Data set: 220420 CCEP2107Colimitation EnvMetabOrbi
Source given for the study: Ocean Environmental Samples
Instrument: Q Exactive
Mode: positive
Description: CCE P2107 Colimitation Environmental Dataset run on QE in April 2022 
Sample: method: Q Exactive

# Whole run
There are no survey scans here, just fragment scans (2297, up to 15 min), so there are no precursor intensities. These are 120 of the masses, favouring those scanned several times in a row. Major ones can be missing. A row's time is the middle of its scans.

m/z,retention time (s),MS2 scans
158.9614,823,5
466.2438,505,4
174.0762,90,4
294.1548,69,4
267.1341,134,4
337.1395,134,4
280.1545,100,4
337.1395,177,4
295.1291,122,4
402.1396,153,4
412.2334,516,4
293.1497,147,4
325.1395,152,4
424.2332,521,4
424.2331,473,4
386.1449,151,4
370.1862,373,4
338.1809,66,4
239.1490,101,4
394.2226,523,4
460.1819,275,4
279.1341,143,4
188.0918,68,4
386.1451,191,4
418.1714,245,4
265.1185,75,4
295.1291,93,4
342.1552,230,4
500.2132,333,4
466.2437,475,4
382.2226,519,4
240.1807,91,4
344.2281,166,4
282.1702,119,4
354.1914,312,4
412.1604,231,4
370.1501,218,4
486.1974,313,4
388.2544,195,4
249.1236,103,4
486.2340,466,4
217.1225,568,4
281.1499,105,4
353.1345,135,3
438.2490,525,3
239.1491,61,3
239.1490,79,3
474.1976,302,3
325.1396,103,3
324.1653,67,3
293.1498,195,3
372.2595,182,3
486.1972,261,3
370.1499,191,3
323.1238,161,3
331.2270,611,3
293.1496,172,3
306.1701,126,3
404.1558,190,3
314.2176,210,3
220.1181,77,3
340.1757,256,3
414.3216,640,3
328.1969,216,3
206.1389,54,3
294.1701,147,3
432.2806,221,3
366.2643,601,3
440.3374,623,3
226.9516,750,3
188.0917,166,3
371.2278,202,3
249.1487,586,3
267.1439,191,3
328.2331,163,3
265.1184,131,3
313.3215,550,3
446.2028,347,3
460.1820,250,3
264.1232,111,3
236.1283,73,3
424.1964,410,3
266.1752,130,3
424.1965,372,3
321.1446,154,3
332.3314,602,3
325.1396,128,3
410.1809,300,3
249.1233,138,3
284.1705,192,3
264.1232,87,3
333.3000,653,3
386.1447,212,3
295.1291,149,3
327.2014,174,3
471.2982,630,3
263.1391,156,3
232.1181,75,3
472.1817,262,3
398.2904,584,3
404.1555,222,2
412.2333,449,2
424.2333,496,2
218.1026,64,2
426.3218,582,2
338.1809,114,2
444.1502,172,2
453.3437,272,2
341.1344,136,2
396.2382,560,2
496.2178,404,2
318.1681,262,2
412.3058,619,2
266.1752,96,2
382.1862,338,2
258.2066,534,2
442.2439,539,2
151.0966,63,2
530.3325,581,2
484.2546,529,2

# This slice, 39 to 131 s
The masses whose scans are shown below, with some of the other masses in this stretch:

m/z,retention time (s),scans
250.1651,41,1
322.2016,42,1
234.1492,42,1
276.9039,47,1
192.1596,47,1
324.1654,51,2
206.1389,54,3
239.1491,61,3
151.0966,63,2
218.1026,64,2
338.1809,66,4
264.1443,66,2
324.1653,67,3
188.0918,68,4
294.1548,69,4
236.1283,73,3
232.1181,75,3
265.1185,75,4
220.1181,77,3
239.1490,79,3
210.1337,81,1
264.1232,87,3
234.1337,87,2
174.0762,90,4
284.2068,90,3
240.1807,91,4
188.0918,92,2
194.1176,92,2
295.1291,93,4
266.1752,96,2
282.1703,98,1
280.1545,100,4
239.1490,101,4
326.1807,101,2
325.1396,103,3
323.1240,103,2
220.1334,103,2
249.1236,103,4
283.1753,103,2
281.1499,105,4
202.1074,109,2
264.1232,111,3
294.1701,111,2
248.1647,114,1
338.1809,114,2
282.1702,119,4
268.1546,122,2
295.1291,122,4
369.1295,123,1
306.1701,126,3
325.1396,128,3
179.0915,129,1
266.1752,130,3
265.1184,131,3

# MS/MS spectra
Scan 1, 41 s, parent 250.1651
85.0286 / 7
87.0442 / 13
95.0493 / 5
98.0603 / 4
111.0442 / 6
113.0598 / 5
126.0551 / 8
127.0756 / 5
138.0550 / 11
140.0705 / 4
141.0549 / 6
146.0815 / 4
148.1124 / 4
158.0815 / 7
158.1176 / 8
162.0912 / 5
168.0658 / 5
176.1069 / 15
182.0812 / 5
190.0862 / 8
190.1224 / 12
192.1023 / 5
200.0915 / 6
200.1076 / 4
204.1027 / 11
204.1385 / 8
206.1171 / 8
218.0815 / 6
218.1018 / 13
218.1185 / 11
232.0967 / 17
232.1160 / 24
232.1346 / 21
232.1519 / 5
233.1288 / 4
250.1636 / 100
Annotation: Best ion formula, uncertain: C11H24NO5+. The call may need more than this one scan.

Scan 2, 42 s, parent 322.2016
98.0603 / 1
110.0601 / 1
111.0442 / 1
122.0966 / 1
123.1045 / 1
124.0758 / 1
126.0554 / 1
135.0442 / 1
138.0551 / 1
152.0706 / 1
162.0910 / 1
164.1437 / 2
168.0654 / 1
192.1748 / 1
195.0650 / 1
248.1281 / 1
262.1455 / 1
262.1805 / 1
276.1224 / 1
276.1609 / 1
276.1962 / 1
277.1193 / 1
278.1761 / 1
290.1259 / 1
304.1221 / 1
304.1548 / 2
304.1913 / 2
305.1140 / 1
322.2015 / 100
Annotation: Ion formula C18H28NO4+; adduct and structure open.
Peak assignments: 98.0603 C5H8NO+; 110.0601 C6H8NO+; 111.0442 C6H7O2+; 122.0966 C8H12N+; 124.0758 C7H10NO+ (loss of C11H18O3); 126.0554 C6H8NO2+ (loss of C12H20O2); 135.0442 C8H7O2+ (loss of C10H21NO2); 138.0551 C7H8NO2+ (loss of C11H20O2); 152.0706 C8H10NO2+ (loss of C10H18O2); 162.0910 C10H12NO+ (loss of C8H16O3); 164.1437 C11H18N+ (loss of C7H10O4); 168.0654 C8H10NO3+ (loss of C10H18O); 192.1748 C13H22N+ (loss of C5H6O4); 195.0650 C10H11O4+ (loss of C8H17N); 248.1281 C14H18NO3+ (loss of C4H10O); 262.1805 C16H24NO2+ (loss of C2H4O2); 276.1962 C17H26NO2+ (loss of CH2O2); 278.1761 C16H24NO3+ (loss of C2H4O); 304.1913 C18H26NO3+ (loss of H2O); 322.2015 C18H28NO4+ (precursor)

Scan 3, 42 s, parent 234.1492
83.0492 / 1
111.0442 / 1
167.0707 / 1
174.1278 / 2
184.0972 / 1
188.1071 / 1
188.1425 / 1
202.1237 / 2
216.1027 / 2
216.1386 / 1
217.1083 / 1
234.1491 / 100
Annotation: Ion formula C14H20NO2+; adduct and structure open.
Peak assignments: 83.0492 C5H7O+ (loss of C9H13NO); 111.0442 C6H7O2+ (loss of C8H13N); 174.1278 C12H16N+ (loss of C2H4O2); 188.1071 C12H14NO+ (loss of C2H6O); 202.1237 C13H16NO+ (loss of CH4O); 216.1386 C14H18NO+ (loss of H2O); 234.1491 C14H20NO2+ (precursor)

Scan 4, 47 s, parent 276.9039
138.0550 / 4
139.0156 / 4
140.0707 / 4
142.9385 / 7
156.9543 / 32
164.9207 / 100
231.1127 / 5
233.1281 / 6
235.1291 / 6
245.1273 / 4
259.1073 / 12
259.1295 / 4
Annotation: Reads as inorganic or metal-containing ion.

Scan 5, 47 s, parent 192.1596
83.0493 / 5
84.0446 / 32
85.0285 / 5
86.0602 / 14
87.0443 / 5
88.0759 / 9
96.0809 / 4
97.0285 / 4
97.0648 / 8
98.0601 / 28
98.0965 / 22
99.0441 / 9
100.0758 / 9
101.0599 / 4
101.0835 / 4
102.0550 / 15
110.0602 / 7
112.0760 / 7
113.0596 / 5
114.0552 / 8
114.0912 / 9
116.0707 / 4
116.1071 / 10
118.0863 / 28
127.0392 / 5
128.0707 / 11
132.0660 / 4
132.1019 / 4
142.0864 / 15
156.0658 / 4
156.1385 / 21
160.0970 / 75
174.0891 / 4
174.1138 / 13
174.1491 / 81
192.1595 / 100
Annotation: Likely formula C9H21NO3 ([M+H]+, ion C9H22NO3+).
Peak assignments: 83.0493 C5H7O+; 84.0446 C4H6NO+; 85.0285 C4H5O2+; 86.0602 C4H8NO+; 87.0443 C4H7O2+; 88.0759 C4H10NO+ (loss of C5H12O2); 96.0809 C6H10N+; 97.0648 C6H9O+; 98.0601 C5H8NO+; 98.0965 C6H12N+; 99.0441 C5H7O2+; 100.0758 C5H10NO+; 101.0599 C5H9O2+; 102.0550 C4H8NO2+; 112.0760 C6H10NO+; 114.0912 C6H12NO+; 116.1071 C6H14NO+ (loss of C3H8O2); 118.0863 C5H12NO2+ (loss of C4H10O); 132.1019 C6H14NO2+ (loss of C3H8O); 156.1385 C9H18NO+ (loss of 2 H2O); 174.1491 C9H20NO2+ (loss of H2O); 192.1595 C9H22NO3+ (precursor)

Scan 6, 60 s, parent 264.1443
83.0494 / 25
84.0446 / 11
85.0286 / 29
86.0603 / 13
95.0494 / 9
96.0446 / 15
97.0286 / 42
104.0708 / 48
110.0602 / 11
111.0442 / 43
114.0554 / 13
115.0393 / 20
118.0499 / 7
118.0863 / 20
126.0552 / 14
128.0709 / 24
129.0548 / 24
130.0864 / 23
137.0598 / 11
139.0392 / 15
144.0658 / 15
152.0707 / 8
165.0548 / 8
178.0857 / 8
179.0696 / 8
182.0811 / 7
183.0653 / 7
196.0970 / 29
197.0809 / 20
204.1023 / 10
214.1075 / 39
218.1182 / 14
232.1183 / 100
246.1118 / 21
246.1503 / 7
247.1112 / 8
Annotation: Ion formula C11H22NO6+; adduct and structure open.
Peak assignments: 83.0494 C5H7O+ (loss of C6H15NO5); 84.0446 C4H6NO+ (loss of C7H16O5); 85.0286 C4H5O2+ (loss of C7H17NO4); 86.0603 C4H8NO+ (loss of C7H14O5); 95.0494 C6H7O+; 96.0446 C5H6NO+; 97.0286 C5H5O2+; 104.0708 C4H10NO2+ (loss of C7H12O4); 110.0602 C6H8NO+; 111.0442 C6H7O2+; 114.0554 C5H8NO2+ (loss of C6H14O4); 115.0393 C5H7O3+ (loss of C6H15NO3); 118.0499 C4H8NO3+ (loss of C7H14O3); 118.0863 C5H12NO2+ (loss of C6H10O4); 126.0552 C6H8NO2+; 128.0709 C6H10NO2+ (loss of C5H12O4); 129.0548 C6H9O3+ (loss of C5H13NO3); 130.0864 C6H12NO2+ (loss of C5H10O4); 137.0598 C8H9O2+; 139.0392 C7H7O3+; 144.0658 C6H10NO3+ (loss of C5H12O3); 152.0707 C8H10NO2+; 165.0548 C9H9O3+; 178.0857 C10H12NO2+; 179.0696 C10H11O3+; 182.0811 C9H12NO3+; 183.0653 C9H11O4+; 196.0970 C10H14NO3+; 197.0809 C10H13O4+; 214.1075 C10H16NO4+; 232.1183 C10H18NO5+ (loss of CH4O)

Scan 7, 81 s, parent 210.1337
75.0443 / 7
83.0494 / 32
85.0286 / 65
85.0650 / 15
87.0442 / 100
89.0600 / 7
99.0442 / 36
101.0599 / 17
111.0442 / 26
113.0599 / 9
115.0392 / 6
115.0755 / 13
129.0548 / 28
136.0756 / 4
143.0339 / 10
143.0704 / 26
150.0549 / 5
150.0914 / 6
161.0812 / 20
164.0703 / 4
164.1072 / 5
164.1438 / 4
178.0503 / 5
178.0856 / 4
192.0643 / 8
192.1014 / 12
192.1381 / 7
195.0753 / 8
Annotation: Likely formula C8H16O5 ([M+NH4]+, ion C8H20NO5+). Class: Organooxygen compounds.
Peak assignments: 75.0443 C3H7O2+ (loss of C5H13NO3); 83.0494 C5H7O+; 85.0286 C4H5O2+; 85.0650 C5H9O+; 87.0442 C4H7O2+; 89.0600 C4H9O2+ (loss of C4H11NO3); 99.0442 C5H7O2+; 101.0599 C5H9O2+; 111.0442 C6H7O2+; 113.0599 C6H9O2+; 115.0392 C5H7O3+; 115.0755 C6H11O2+; 129.0548 C6H9O3+; 143.0704 C7H11O3+; 161.0812 C7H13O4+

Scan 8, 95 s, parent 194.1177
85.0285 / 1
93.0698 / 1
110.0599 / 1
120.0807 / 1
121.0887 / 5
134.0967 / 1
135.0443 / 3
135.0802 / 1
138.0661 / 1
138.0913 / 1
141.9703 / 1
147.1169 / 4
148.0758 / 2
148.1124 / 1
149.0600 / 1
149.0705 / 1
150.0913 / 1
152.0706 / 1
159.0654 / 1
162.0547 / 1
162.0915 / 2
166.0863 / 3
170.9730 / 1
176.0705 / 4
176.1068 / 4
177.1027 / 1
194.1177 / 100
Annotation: Likely formula C11H15NO2 ([M+H]+, ion C11H16NO2+).
Peak assignments: 85.0285 C4H5O2+ (loss of C7H11N); 93.0698 C7H9+ (loss of C4H7NO2); 110.0599 C6H8NO+ (loss of C5H8O); 120.0807 C8H10N+ (loss of C3H6O2); 121.0887 C8H11N+•; 134.0967 C9H12N+ (loss of C2H4O2); 135.0443 C8H7O2+ (loss of C3H9N); 135.0802 C9H11O+ (loss of C2H5NO); 138.0913 C8H12NO+ (loss of C3H4O); 148.0758 C9H10NO+ (loss of C2H6O); 148.1124 C10H14N+ (loss of CH2O2); 149.0600 C9H9O2+ (loss of C2H7N); 150.0913 C9H12NO+ (loss of C2H4O); 152.0706 C8H10NO2+ (loss of C3H6); 162.0915 C10H12NO+ (loss of CH4O); 166.0863 C9H12NO2+ (loss of C2H4); 176.1068 C11H14NO+ (loss of H2O); 194.1177 C11H16NO2+ (precursor)

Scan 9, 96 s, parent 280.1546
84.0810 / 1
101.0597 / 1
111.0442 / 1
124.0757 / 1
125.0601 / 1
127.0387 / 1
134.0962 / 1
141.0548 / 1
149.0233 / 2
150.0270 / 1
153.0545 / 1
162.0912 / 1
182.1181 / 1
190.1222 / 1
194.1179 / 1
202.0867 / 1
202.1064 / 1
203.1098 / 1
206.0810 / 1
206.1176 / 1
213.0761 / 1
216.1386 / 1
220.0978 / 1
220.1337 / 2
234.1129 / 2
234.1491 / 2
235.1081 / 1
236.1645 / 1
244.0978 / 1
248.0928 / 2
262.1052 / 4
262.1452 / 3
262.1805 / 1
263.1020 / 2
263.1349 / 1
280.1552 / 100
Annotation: Best ion formula, uncertain: C15H22NO4+.
Peak assignments: 84.0810 C5H10N+ (loss of C10H12O4); 101.0597 C5H9O2+ (loss of C10H13NO2); 111.0442 C6H7O2+ (loss of C9H15NO2); 124.0757 C7H10NO+ (loss of C8H12O3); 125.0601 C7H9O2+ (loss of C8H13NO2); 127.0387 C6H7O3+ (loss of C9H15NO); 134.0962 C9H12N+ (loss of C6H10O4); 141.0548 C7H9O3+ (loss of C8H13NO); 149.0233 C8H5O3+ (loss of C7H17NO); 153.0545 C8H9O3+ (loss of C7H13NO); 162.0912 C10H12NO+ (loss of C5H10O3); 182.1181 C10H16NO2+ (loss of C5H6O2); 190.1222 C12H16NO+ (loss of C3H6O3); 194.1179 C11H16NO2+ (loss of C4H6O2); 202.0867 C12H12NO2+; 206.0810 C11H12NO3+ (loss of C4H10O); 206.1176 C12H16NO2+ (loss of C3H6O2); 216.1386 C14H18NO+ (loss of CH2O2 + H2O); 220.0978 C12H14NO3+ (loss of C3H8O); 220.1337 C13H18NO2+ (loss of C2H4O2); 234.1129 C13H16NO3+ (loss of C2H6O); 234.1491 C14H20NO2+ (loss of CH2O2); 236.1645 C14H22NO2+ (loss of CO2); 280.1552 C15H22NO4+ (precursor)

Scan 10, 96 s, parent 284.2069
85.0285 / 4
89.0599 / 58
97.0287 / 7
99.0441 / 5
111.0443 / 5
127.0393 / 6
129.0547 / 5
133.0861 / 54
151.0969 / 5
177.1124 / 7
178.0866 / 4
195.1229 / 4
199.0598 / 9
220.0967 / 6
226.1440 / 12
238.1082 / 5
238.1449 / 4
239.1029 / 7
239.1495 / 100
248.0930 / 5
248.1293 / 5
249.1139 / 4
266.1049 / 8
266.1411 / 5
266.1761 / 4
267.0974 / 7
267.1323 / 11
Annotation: Likely formula C12H26O6 ([M+NH4]+, ion C12H30NO6+). Class: Organooxygen compounds.
Candidates for C12H26O6 [M+NH4]+, with the chance of each: 3,6,9,12,15-Pentaoxaheptadecan-1-ol, CCOCCOCCOCCOCCOCCO: 0.41; other: 0.59
Peak assignments: 85.0285 C4H5O2+; 89.0599 C4H9O2+; 97.0287 C5H5O2+; 99.0441 C5H7O2+; 111.0443 C6H7O2+; 127.0393 C6H7O3+; 129.0547 C6H9O3+; 133.0861 C6H13O3+; 151.0969 C6H15O4+ (loss of C6H15NO2); 195.1229 C8H19O5+ (loss of C4H11NO); 239.1495 C10H23O6+ (loss of C2H7N)

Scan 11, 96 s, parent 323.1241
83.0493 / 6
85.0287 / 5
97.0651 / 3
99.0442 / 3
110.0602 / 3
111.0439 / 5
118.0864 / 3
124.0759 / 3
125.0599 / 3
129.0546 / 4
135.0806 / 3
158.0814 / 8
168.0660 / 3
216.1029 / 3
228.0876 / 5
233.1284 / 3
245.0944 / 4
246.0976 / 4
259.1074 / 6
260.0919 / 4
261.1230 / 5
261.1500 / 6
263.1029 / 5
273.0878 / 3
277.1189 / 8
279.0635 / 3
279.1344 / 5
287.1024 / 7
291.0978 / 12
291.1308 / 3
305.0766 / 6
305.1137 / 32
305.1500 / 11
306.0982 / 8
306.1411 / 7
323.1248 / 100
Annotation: Likely formula C15H18N2O6 ([M+H]+, ion C15H19N2O6+).
Peak assignments: 83.0493 C5H7O+; 85.0287 C4H5O2+; 97.0651 C6H9O+; 99.0442 C5H7O2+; 110.0602 C6H8NO+; 111.0439 C6H7O2+; 118.0864 C5H12NO2+; 124.0759 C7H10NO+ (loss of C8H9NO5); 125.0599 C7H9O2+ (loss of C8H10N2O4); 129.0546 C6H9O3+ (loss of C9H10N2O3); 135.0806 C9H11O+ (loss of C6H8N2O5); 158.0814 C7H12NO3+ (loss of C8H7NO3); 168.0660 C8H10NO3+ (loss of C7H9NO3); 216.1029 C13H14NO2+ (loss of C2H5NO4); 228.0876 C10H14NO5+ (loss of C5H5NO); 233.1284 C13H17N2O2+ (loss of C2H2O4); 246.0976 C10H16NO6+ (loss of C5H3N); 259.1074 C14H15N2O3+ (loss of CH2O2 + H2O); 260.0919 C14H14NO4+ (loss of CH5NO2); 261.1230 C14H17N2O3+ (loss of CH2O3); 263.1029 C13H15N2O4+ (loss of C2H4O2); 273.0878 C14H13N2O4+; 277.1189 C14H17N2O4+ (loss of CH2O2); 279.1344 C14H19N2O4+ (loss of CO2); 287.1024 C15H15N2O4+ (loss of 2 H2O); 291.0978 C14H15N2O5+ (loss of CH4O); 305.1137 C15H17N2O5+ (loss of H2O); 306.0982 C15H16NO6+ (loss of NH3); 323.1248 C15H19N2O6+ (precursor)

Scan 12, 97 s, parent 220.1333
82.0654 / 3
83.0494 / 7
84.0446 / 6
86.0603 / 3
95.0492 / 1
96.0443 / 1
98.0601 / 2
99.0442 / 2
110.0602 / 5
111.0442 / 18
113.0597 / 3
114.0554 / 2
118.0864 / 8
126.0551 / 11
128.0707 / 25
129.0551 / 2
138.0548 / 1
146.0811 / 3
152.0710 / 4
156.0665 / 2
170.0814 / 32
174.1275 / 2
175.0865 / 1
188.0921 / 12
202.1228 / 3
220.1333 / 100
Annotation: Likely formula C13H17NO2 ([M+H]+, ion C13H18NO2+).
Peak assignments: 82.0654 C5H8N+ (loss of C8H10O2); 83.0494 C5H7O+ (loss of C8H11NO); 84.0446 C4H6NO+ (loss of C9H12O); 86.0603 C4H8NO+ (loss of C9H10O); 95.0492 C6H7O+ (loss of C7H11NO); 96.0443 C5H6NO+ (loss of C8H12O); 98.0601 C5H8NO+ (loss of C8H10O); 99.0442 C5H7O2+ (loss of C8H11N); 110.0602 C6H8NO+ (loss of C7H10O); 111.0442 C6H7O2+ (loss of C7H11N); 113.0597 C6H9O2+ (loss of C7H9N); 114.0554 C5H8NO2+ (loss of C8H10); 118.0864 C5H12NO2+ (loss of C8H6); 126.0551 C6H8NO2+ (loss of C7H10); 128.0707 C6H10NO2+ (loss of C7H8); 138.0548 C7H8NO2+ (loss of C6H10); 152.0710 C8H10NO2+ (loss of C5H8); 174.1275 C12H16N+ (loss of CH2O2); 202.1228 C13H16NO+ (loss of H2O); 220.1333 C13H18NO2+ (precursor)

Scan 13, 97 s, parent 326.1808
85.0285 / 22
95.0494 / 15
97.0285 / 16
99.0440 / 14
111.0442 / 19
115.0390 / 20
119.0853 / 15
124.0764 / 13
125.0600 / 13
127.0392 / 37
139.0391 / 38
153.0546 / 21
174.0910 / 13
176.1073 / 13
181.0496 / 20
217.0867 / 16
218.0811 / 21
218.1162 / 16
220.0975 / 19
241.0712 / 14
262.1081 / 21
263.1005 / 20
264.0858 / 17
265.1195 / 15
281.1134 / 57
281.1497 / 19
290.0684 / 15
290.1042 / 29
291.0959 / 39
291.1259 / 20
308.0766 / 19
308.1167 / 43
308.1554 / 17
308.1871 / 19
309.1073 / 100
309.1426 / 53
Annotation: Best ion formula, uncertain: C13H28NO8+. The call may need more than this one scan.

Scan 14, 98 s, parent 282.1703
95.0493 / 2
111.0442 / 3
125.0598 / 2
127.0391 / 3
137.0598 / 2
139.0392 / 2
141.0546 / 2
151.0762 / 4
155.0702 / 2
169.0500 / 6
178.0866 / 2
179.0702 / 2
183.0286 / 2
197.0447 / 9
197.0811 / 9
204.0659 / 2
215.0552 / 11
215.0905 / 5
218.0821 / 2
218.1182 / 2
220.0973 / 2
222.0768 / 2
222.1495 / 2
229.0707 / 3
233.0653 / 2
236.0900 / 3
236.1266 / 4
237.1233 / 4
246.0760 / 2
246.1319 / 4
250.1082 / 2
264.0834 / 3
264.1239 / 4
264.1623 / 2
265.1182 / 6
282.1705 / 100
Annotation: Best ion formula, uncertain: C15H24NO4+.

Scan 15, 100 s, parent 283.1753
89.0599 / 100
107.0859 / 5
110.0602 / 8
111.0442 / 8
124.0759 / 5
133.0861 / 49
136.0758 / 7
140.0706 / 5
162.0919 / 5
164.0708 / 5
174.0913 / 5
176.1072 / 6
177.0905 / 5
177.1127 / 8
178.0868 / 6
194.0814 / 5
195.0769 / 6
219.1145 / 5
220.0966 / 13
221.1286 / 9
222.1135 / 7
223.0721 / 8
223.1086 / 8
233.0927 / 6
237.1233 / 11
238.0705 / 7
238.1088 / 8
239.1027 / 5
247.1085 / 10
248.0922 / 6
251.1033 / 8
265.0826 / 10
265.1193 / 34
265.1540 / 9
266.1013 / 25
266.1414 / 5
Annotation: By mass alone: 140.0706 C7H10NO2+, 136.0758 C8H10NO+, 133.0861 C6H13O3+, 110.0602 C6H8NO+, 89.0599 C4H9O2+. Often a marker: 133.0861 (polyethylene glycol unit), 89.0599 (polyethylene glycol unit); isomers are possible.

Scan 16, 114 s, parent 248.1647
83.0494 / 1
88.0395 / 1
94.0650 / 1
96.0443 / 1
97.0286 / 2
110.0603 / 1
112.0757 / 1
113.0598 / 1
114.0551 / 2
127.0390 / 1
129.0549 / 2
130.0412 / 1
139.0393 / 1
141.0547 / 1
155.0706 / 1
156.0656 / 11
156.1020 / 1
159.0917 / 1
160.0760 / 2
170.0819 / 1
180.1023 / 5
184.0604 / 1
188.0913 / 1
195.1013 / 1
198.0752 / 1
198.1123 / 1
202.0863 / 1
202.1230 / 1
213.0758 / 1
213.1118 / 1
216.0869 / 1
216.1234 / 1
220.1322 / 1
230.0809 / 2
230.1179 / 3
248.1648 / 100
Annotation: Ion formula C15H22NO2+; adduct and structure open.

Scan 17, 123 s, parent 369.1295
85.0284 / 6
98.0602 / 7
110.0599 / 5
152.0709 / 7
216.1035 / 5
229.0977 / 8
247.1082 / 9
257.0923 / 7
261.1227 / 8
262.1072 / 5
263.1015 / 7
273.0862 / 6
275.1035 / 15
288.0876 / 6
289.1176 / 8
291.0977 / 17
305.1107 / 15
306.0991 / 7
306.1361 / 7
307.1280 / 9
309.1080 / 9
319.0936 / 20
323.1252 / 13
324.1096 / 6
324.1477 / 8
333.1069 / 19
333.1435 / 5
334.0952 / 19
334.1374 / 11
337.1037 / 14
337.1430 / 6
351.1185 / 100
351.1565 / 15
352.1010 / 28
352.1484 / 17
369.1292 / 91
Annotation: Likely formula C16H20N2O8 ([M+H]+, ion C16H21N2O8+).
Peak assignments: 85.0284 C4H5O2+; 98.0602 C5H8NO+; 110.0599 C6H8NO+; 152.0709 C8H10NO2+; 229.0977 C13H13N2O2+ (loss of C3H8O6); 247.1082 C13H15N2O3+ (loss of C3H6O5); 257.0923 C14H13N2O3+; 261.1227 C14H17N2O3+ (loss of C2H4O5); 262.1072 C14H16NO4+ (loss of C2H5NO4); 275.1035 C14H15N2O4+ (loss of C2H6O4); 288.0876 C15H14NO5+; 289.1176 C15H17N2O4+ (loss of CH4O4); 291.0977 C14H15N2O5+ (loss of C2H6O3); 305.1107 C12H19NO8+•; 309.1080 C14H17N2O6+ (loss of C2H4O2); 319.0936 C15H15N2O6+; 323.1252 C15H19N2O6+ (loss of CH2O2); 337.1037 C15H17N2O7+ (loss of CH4O); 351.1185 C16H19N2O7+ (loss of H2O); 369.1292 C16H21N2O8+ (precursor)

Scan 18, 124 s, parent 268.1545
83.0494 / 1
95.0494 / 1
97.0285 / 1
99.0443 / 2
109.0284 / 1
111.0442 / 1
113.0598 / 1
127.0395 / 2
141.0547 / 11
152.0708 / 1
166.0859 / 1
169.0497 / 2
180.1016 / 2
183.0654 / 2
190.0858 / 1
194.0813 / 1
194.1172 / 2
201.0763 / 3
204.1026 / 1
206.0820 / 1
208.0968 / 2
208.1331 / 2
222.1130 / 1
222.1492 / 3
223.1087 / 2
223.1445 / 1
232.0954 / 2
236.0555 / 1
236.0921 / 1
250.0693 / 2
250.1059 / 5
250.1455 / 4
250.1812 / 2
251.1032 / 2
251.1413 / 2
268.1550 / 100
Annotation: Ion formula C14H22NO4+; adduct and structure open.
Peak assignments: 83.0494 C5H7O+ (loss of C9H15NO3); 95.0494 C6H7O+ (loss of C8H15NO3); 97.0285 C5H5O2+ (loss of C9H17NO2); 99.0443 C5H7O2+ (loss of C9H15NO2); 109.0284 C6H5O2+ (loss of C8H17NO2); 111.0442 C6H7O2+ (loss of C8H15NO2); 113.0598 C6H9O2+ (loss of C8H13NO2); 127.0395 C6H7O3+ (loss of C8H15NO); 141.0547 C7H9O3+ (loss of C7H13NO); 152.0708 C8H10NO2+ (loss of C6H12O2); 166.0859 C9H12NO2+ (loss of C5H10O2); 169.0497 C8H9O4+ (loss of C6H13N); 180.1016 C10H14NO2+ (loss of C4H8O2); 183.0654 C9H11O4+ (loss of C5H11N); 190.0858 C11H12NO2+; 194.0813 C10H12NO3+ (loss of C4H10O); 194.1172 C11H16NO2+ (loss of C3H6O2); 204.1026 C12H14NO2+; 206.0820 C11H12NO3+; 208.0968 C11H14NO3+ (loss of C3H8O); 208.1331 C12H18NO2+ (loss of C2H4O2); 222.1130 C12H16NO3+ (loss of C2H6O); 222.1492 C13H20NO2+ (loss of CH2O2); 268.1550 C14H22NO4+ (precursor)

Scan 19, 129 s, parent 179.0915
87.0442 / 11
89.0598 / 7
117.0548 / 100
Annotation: Likely formula C7H14O5 ([M+H]+, ion C7H15O5+).
Candidates for C7H14O5 [M+H]+, with the chance of each: 2-(2-hydroxyethoxy)ethyl 2-methoxyacetate, COCC(=O)OCCOCCO: 0.17; other: 0.83
Peak assignments: 87.0442 C4H7O2+ (loss of C3H8O3); 89.0598 C4H9O2+ (loss of C3H6O3); 117.0548 C5H9O3+ (loss of C2H6O2)

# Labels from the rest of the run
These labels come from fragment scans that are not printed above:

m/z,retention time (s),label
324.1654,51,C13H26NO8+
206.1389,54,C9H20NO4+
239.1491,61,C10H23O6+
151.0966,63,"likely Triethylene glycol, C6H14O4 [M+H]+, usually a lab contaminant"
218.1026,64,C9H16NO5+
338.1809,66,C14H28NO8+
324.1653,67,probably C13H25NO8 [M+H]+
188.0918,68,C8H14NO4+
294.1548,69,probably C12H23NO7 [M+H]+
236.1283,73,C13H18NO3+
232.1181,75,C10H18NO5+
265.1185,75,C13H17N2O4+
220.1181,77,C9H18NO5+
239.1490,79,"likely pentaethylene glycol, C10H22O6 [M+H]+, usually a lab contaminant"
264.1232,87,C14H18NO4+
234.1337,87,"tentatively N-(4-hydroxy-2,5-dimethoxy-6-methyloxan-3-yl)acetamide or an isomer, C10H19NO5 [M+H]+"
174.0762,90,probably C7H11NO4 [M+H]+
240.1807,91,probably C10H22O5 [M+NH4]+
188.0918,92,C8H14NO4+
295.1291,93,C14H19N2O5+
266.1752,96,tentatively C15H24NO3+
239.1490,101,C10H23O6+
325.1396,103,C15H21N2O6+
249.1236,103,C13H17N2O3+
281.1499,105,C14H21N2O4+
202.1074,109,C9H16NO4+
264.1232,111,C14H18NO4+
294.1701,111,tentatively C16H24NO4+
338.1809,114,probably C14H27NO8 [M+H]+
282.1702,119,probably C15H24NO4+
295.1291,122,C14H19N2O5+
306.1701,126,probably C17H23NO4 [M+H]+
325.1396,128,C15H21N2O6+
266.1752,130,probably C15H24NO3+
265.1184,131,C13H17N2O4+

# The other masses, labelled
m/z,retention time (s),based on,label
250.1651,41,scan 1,tentatively C11H24NO5+
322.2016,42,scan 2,C18H28NO4+
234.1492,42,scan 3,C14H20NO2+
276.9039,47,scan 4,probably an inorganic or metal-containing ion
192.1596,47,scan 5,probably C9H21NO3 [M+H]+
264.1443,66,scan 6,C11H22NO6+
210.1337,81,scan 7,probably C8H16O5 [M+NH4]+
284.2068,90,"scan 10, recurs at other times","probably C12H26O6 [M+NH4]+ (perhaps background, or a peak's tail)"
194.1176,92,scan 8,probably C11H15NO2 [M+H]+
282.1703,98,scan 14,tentatively C15H24NO4+
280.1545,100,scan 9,tentatively C15H22NO4+
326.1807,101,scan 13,tentatively C13H28NO8+
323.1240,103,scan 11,probably C15H18N2O6 [M+H]+
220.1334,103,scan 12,probably C13H17NO2 [M+H]+
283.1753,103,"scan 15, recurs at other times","not assigned (perhaps background, or a peak's tail)"
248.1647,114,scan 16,probably C15H22NO2+
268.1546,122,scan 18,C14H22NO4+
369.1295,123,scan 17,probably C16H20N2O8 [M+H]+
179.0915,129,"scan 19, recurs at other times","probably C7H14O5 [M+H]+ (perhaps background, or a peak's tail)"